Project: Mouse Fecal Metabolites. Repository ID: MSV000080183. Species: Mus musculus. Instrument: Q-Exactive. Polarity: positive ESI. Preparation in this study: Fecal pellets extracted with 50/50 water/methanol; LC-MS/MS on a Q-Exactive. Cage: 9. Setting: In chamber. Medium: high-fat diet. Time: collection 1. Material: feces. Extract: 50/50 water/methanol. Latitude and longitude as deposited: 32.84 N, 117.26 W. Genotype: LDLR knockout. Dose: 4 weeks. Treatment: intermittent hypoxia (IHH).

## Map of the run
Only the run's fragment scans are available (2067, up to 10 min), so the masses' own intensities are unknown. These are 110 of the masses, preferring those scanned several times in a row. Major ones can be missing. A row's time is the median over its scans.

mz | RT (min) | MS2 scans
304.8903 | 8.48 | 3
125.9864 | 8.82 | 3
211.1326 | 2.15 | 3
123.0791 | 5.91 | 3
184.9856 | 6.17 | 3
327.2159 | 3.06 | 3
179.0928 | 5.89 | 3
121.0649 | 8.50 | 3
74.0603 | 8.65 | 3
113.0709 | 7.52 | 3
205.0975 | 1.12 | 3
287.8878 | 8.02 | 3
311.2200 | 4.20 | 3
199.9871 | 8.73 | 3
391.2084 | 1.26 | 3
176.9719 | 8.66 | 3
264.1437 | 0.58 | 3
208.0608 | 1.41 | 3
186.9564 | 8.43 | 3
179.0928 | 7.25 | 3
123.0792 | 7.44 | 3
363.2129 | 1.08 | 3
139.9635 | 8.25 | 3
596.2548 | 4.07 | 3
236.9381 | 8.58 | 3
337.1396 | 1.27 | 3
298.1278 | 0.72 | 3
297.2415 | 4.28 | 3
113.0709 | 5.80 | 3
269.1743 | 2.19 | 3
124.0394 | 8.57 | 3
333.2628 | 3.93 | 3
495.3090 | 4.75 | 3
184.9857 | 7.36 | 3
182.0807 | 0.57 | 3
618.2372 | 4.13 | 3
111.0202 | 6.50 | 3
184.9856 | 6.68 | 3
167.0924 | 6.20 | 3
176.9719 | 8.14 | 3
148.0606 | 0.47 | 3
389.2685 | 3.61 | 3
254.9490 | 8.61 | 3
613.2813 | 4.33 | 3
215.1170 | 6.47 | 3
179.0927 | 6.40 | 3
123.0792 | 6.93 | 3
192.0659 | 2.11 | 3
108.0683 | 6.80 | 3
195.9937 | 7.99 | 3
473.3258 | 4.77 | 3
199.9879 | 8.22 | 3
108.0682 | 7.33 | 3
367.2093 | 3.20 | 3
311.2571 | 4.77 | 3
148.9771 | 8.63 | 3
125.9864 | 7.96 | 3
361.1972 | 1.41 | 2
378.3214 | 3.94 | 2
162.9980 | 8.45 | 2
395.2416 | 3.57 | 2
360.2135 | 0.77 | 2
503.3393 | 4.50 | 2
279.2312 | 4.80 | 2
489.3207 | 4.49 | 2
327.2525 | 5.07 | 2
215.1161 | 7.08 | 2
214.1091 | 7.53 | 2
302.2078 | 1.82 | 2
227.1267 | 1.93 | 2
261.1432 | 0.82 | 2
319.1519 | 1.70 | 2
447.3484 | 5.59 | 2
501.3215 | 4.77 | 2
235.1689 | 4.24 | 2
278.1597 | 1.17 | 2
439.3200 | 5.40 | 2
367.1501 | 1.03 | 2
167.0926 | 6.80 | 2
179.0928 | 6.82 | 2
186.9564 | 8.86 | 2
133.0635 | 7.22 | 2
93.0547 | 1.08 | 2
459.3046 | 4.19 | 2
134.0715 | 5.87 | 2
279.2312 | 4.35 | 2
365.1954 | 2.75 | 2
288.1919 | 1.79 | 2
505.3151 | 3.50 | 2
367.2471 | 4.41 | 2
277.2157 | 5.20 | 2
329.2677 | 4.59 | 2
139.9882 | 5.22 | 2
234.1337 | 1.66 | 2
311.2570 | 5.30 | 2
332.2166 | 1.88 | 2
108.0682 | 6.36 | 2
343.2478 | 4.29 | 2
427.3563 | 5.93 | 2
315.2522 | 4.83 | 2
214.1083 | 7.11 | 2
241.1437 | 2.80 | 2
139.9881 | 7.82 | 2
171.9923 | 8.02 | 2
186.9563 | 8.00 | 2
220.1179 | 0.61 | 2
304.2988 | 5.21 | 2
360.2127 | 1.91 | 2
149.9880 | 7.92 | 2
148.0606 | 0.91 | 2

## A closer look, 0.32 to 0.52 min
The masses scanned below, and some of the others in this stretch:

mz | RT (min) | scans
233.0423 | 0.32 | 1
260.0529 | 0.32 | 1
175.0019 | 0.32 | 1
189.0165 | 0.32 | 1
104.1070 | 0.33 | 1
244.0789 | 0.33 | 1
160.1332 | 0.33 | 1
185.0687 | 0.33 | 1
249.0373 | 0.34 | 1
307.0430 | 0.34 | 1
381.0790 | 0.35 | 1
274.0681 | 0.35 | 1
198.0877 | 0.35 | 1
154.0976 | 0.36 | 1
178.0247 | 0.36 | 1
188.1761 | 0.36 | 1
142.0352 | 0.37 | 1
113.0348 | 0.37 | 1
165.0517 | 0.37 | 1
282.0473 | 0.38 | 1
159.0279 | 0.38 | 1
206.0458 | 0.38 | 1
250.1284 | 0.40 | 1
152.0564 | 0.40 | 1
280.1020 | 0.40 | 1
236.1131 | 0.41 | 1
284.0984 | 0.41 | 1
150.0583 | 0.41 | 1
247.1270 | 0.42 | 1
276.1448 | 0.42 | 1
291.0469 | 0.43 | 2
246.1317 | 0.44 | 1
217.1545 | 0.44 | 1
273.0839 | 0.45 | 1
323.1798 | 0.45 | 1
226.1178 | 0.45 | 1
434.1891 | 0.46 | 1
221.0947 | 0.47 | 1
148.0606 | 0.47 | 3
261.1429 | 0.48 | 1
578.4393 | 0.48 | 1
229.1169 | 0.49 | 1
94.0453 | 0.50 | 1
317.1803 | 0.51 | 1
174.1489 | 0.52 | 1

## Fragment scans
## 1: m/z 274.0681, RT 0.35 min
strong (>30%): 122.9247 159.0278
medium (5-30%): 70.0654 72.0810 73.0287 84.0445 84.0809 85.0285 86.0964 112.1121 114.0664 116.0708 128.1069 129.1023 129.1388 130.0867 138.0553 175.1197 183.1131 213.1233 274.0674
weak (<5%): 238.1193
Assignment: Small ions: 86.0964 C5H12N+, 84.0809 C5H10N+, 73.0287 C3H5O2+, 72.0810 C4H10N+, 70.0654 C4H8N+. Often a marker: 84.0809 (lysine or pipecolate immonium), 70.0654 (proline immonium); isomers are possible.

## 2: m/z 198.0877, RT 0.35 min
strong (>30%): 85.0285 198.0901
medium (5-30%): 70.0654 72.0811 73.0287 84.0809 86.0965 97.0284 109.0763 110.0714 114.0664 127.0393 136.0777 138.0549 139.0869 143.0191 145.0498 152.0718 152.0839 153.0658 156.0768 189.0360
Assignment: Precursor loses C2H2O to 156.0768, CH3NO to 153.0658. Small ions: 86.0965 C5H12N+, 85.0285 C4H5O2+, 84.0809 C5H10N+, 73.0287 C3H5O2+, 70.0654 C4H8N+. Often a marker: 86.0965 (leucine or isoleucine immonium), 84.0809 (lysine or pipecolate immonium), 70.0654 (proline immonium); isomers are possible.

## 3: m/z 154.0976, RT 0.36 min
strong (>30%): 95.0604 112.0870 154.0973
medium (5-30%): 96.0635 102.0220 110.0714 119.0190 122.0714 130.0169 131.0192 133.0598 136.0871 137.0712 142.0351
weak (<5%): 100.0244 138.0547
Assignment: Precursor loses H2O to 136.0871, C2H2O to 112.0870. [M+H]+ of C7H11N3O; best candidate, uncertain: N-Acetylhistamine, CC(=O)NCCc1c[nH]cn1. This scan alone may not settle the call. Estimated probability 0.67.
Ranked candidates for C7H11N3O [M+H]+: N-Acetylhistamine, CC(=O)NCCc1c[nH]cn1 (0.67); something else (0.33)

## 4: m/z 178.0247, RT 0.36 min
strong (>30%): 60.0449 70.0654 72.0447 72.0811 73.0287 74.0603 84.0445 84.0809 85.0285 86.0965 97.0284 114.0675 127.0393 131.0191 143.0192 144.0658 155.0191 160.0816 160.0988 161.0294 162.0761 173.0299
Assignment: Small ions: 85.0285 C4H5O2+, 84.0445 C4H6NO+, 73.0287 C3H5O2+, 72.0447 C3H6NO+, 70.0654 C4H8N+. Often a marker: 84.0445 (glutamate or glutamine fragment), 70.0654 (proline immonium); isomers are possible.

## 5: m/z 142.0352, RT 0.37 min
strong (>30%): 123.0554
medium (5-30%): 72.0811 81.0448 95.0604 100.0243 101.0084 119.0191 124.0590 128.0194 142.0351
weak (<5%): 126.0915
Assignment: Unknown.

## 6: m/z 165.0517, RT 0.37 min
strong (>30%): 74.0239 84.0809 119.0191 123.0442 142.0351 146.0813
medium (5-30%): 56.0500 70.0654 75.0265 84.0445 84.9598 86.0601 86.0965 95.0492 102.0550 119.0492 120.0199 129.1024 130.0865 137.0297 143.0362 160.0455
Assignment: Small ions: 102.0550 C4H8NO2+, 86.0601 C4H8NO+, 74.0239 C2H4NO2+.

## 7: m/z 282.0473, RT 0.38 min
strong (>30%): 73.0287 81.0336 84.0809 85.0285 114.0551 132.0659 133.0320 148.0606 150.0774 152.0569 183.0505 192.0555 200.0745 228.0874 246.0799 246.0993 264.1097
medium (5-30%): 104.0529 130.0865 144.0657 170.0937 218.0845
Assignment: Small ions: 144.0657 C6H10NO3+, 132.0659 C5H10NO3+, 114.0551 C5H8NO2+, 85.0285 C4H5O2+, 73.0287 C3H5O2+.

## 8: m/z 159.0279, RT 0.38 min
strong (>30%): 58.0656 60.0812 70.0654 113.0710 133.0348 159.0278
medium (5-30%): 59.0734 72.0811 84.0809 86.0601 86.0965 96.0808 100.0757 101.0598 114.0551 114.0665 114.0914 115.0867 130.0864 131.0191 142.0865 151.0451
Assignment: Unknown.

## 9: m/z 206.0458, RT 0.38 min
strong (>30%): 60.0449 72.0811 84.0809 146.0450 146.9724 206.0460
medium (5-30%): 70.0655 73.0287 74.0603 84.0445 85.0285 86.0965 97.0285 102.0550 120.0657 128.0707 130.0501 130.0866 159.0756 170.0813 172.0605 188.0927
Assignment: Precursor loses C3H9N to 146.9724. [M+Na]+ of C5H13NO4S; best candidate, uncertain: choline sulfate, C[N+](C)(C)CCOS(=O)(=O)[O-]. Estimated probability 0.57.
Ranked candidates: choline sulfate, C[N+](C)(C)CCOS(=O)(=O)[O-] as [M+Na]+ (0.57); (2-hydroxy-2-sulfoethyl)-trimethylazanium, C[N+](C)(C)CC(O)S(=O)(=O)O as [M+Na]+ (0.04); something else (0.39)

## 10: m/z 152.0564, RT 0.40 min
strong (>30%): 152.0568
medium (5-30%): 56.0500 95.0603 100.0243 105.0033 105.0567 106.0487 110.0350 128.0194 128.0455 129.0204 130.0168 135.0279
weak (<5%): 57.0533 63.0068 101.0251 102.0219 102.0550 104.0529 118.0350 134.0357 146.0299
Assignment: The ion is C5H6N5O+.

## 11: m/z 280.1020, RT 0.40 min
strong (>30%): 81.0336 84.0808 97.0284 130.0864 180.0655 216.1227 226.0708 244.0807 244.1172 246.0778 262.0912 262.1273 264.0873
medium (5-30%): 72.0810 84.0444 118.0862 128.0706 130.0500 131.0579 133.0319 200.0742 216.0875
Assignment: Precursor loses H2O to 262.0912, 2 H2O to 244.0807, 3 H2O to 226.0708, CH2O2 + H2O to 216.0875. Peaks explained: 262.0912 C10H16NO7+, 180.0655 C9H10NO3+, 81.0336 C5H5O+. Best ion formula, uncertain: C10H18NO8+. Estimated probability 0.70.

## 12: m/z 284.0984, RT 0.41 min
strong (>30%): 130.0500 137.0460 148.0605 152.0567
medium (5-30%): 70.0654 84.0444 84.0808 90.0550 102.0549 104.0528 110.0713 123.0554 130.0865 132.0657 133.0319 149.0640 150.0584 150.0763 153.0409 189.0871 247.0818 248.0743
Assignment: Precursor loses C5H8O4 to 152.0567. Small ions: 132.0657 C5H10NO3+, 130.0500 C5H8NO3+, 102.0549 C4H8NO2+, 84.0808 C5H10N+, 84.0444 C4H6NO+. Often a marker: 84.0444 (glutamate or glutamine fragment); isomers are possible.

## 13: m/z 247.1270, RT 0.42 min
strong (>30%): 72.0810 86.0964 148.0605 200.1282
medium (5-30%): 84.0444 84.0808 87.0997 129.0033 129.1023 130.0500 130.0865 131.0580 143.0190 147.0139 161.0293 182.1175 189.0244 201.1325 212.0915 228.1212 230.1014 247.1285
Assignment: Precursor loses NH3 to 230.1014. C10H19N2O5+; most likely C10H18N2O5 as [M+H]+. No structure assigned. Estimated probability 0.92. Likely class: Carboxylic acids and derivatives.
Ranked candidates for C10H18N2O5 [M+H]+: Ile-Asp, CCC(C)C(N)C(=O)NC(CC(=O)O)C(=O)O (0.13); Leu-Asp, CC(C)CC(N)C(=O)NC(CC(=O)O)C(=O)O (0.11); Asp-Ile, CCC(C)C(NC(=O)C(N)CC(=O)O)C(=O)O (0.07); something else (0.69)

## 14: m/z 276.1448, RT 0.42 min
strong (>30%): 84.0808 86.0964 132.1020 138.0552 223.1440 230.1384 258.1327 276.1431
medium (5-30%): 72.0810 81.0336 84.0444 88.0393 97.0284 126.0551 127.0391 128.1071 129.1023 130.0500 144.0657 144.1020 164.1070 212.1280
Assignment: Precursor loses CH2O2 to 230.1384, CH2O2 + H2O to 212.1280, C5H8O4 to 144.1020. Best ion formula, uncertain: C12H22NO6+. Another ion of the same compound would help confirm this. Estimated probability 0.81.

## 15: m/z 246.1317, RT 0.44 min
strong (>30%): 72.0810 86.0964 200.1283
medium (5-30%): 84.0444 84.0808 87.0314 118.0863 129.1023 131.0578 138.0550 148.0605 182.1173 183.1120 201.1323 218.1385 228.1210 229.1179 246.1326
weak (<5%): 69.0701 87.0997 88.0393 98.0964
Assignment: Precursor loses H2O to 228.1210, CH2O2 + H2O to 182.1173. Assigned product ions: 200.1283 C10H18NO3+, 182.1173 C10H16NO2+, 86.0964 C5H12N+, 72.0810 C4H10N+. C11H20NO5+; most likely C11H19NO5 as [M+H]+. No structure assigned. Estimated probability 0.86. Likely class: Carboxylic acids and derivatives.

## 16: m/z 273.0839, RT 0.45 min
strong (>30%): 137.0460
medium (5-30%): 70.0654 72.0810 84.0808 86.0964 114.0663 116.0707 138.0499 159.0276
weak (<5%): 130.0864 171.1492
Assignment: Best ion formula, uncertain: C10H9N8O2+. This scan alone may not settle the call. Estimated probability 0.75.

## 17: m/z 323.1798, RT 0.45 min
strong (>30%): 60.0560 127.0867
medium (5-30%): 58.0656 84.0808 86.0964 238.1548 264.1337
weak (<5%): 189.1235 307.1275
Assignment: Fragment formulas: 264.1337 C13H18N3O3+, 127.0867 C6H11N2O+. Best ion formula, uncertain: C14H23N6O3+. Estimated probability 0.58.

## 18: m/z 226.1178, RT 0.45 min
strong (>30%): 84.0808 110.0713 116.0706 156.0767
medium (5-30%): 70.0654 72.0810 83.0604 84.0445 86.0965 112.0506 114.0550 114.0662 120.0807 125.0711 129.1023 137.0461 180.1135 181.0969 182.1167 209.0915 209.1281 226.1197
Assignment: C10H16N3O3+; most likely C10H15N3O3 as [M+H]+. No structure assigned. Estimated probability 0.94. Likely class: Carboxylic acids and derivatives.

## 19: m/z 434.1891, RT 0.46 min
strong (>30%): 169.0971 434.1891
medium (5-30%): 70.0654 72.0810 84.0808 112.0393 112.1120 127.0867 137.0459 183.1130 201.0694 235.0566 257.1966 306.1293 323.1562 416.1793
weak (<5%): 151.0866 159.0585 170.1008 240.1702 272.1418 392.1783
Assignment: Precursor loses H2O to 416.1793. Fragment formulas: 169.0971 C8H13N2O2+, 127.0867 C6H11N2O+, 72.0810 C4H10N+, 70.0654 C4H8N+. C17H32N5O4S2+; most likely C17H31N5O4S2 as [M+H]+. No structure assigned. Estimated probability 0.86. Likely class: Carboxylic acids and derivatives.

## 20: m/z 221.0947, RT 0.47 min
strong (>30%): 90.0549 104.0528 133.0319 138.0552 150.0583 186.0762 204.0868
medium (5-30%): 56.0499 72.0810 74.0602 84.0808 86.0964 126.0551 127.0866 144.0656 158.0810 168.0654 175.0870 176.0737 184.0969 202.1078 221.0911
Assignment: Precursor loses CH3NO to 176.0737. Tentatively Alanyl-methionine, CSCCC(NC(=O)C(C)N)C(=O)O or a related isomer (C8H16N2O3S, [M+H]+). Estimated probability 0.55. Likely class: Carboxylic acids and derivatives. This scan alone may not settle the call.

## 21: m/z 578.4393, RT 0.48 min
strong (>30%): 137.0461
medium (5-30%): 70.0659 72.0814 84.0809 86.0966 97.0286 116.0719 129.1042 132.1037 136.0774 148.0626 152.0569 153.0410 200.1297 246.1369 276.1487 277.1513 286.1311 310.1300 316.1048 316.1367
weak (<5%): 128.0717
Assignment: Small ions: 116.0719 C5H10NO2+, 86.0966 C5H12N+, 84.0809 C5H10N+, 72.0814 C4H10N+, 70.0659 C4H8N+. Often a marker: 86.0966 (leucine or isoleucine immonium), 84.0809 (lysine or pipecolate immonium); isomers are possible.

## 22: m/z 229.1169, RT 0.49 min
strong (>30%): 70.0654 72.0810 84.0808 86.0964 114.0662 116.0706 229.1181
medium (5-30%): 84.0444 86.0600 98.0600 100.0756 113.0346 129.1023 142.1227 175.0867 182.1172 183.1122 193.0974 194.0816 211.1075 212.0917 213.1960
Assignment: Comes out with scan 13, and the two masses fit one molecule, C10H18N2O5, as [M+H]+ there and [M+H-H2O]+ here. That would make the ion C10H17N2O4+.

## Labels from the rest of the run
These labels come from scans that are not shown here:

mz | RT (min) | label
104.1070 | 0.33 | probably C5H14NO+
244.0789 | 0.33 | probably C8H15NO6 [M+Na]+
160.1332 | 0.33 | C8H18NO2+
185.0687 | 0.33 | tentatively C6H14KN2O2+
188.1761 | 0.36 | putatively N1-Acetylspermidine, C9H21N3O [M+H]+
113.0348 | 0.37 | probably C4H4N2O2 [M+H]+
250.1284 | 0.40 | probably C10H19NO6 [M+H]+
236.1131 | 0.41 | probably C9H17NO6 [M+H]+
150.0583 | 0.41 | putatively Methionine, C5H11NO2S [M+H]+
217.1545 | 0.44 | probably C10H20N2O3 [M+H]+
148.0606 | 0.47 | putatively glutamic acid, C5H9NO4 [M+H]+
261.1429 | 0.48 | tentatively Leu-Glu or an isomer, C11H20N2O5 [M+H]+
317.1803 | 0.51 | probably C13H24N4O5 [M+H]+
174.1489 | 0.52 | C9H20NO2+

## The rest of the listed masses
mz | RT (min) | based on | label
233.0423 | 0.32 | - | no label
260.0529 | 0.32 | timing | probably [M+K]+ of the molecule that gives 244.0789 (C8H15NO6)
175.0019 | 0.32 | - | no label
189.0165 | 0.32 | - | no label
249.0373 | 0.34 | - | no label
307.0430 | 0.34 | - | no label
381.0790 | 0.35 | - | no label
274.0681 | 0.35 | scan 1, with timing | probably [M+K]+ of the molecule that gives 236.1131 (C9H17NO6)
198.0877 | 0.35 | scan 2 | no label
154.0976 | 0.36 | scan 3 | tentatively N-Acetylhistamine, C7H11N3O [M+H]+
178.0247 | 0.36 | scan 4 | no label
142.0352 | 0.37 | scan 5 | no label
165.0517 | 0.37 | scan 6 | no label
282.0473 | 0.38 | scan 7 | no label
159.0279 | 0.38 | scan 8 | no label
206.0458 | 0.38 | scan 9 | tentatively choline sulfate, C5H13NO4S [M+Na]+
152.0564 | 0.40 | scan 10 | probably C5H6N5O+
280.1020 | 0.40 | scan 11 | tentatively C10H18NO8+
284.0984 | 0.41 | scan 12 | no label
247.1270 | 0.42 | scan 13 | probably C10H18N2O5 [M+H]+
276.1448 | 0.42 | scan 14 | tentatively C12H22NO6+
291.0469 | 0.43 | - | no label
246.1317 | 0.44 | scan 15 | probably C11H19NO5 [M+H]+
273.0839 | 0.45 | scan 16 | tentatively C10H9N8O2+
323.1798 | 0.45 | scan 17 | tentatively C14H23N6O3+
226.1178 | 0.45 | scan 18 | probably C10H15N3O3 [M+H]+
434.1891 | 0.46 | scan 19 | probably C17H31N5O4S2 [M+H]+
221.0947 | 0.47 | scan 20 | tentatively Alanyl-methionine or an isomer, C8H16N2O3S [M+H]+
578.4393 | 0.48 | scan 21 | no label
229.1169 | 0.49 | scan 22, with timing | probably [M+H-H2O]+ of the molecule that gives 247.1270 (C10H18N2O5)
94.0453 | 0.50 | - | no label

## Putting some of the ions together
- At 0.33 min, 2 masses probably come from one molecule, C8H15NO6: 244.0789 [M+Na]+ and 260.0529 [M+K]+.
- At 0.41 min, 2 masses probably come from one molecule, C9H17NO6: 236.1131 [M+H]+ and 274.0681 [M+K]+.
- At 0.42 min, 2 masses probably come from one molecule, C10H18N2O5: 247.1270 [M+H]+ and 229.1169 [M+H-H2O]+.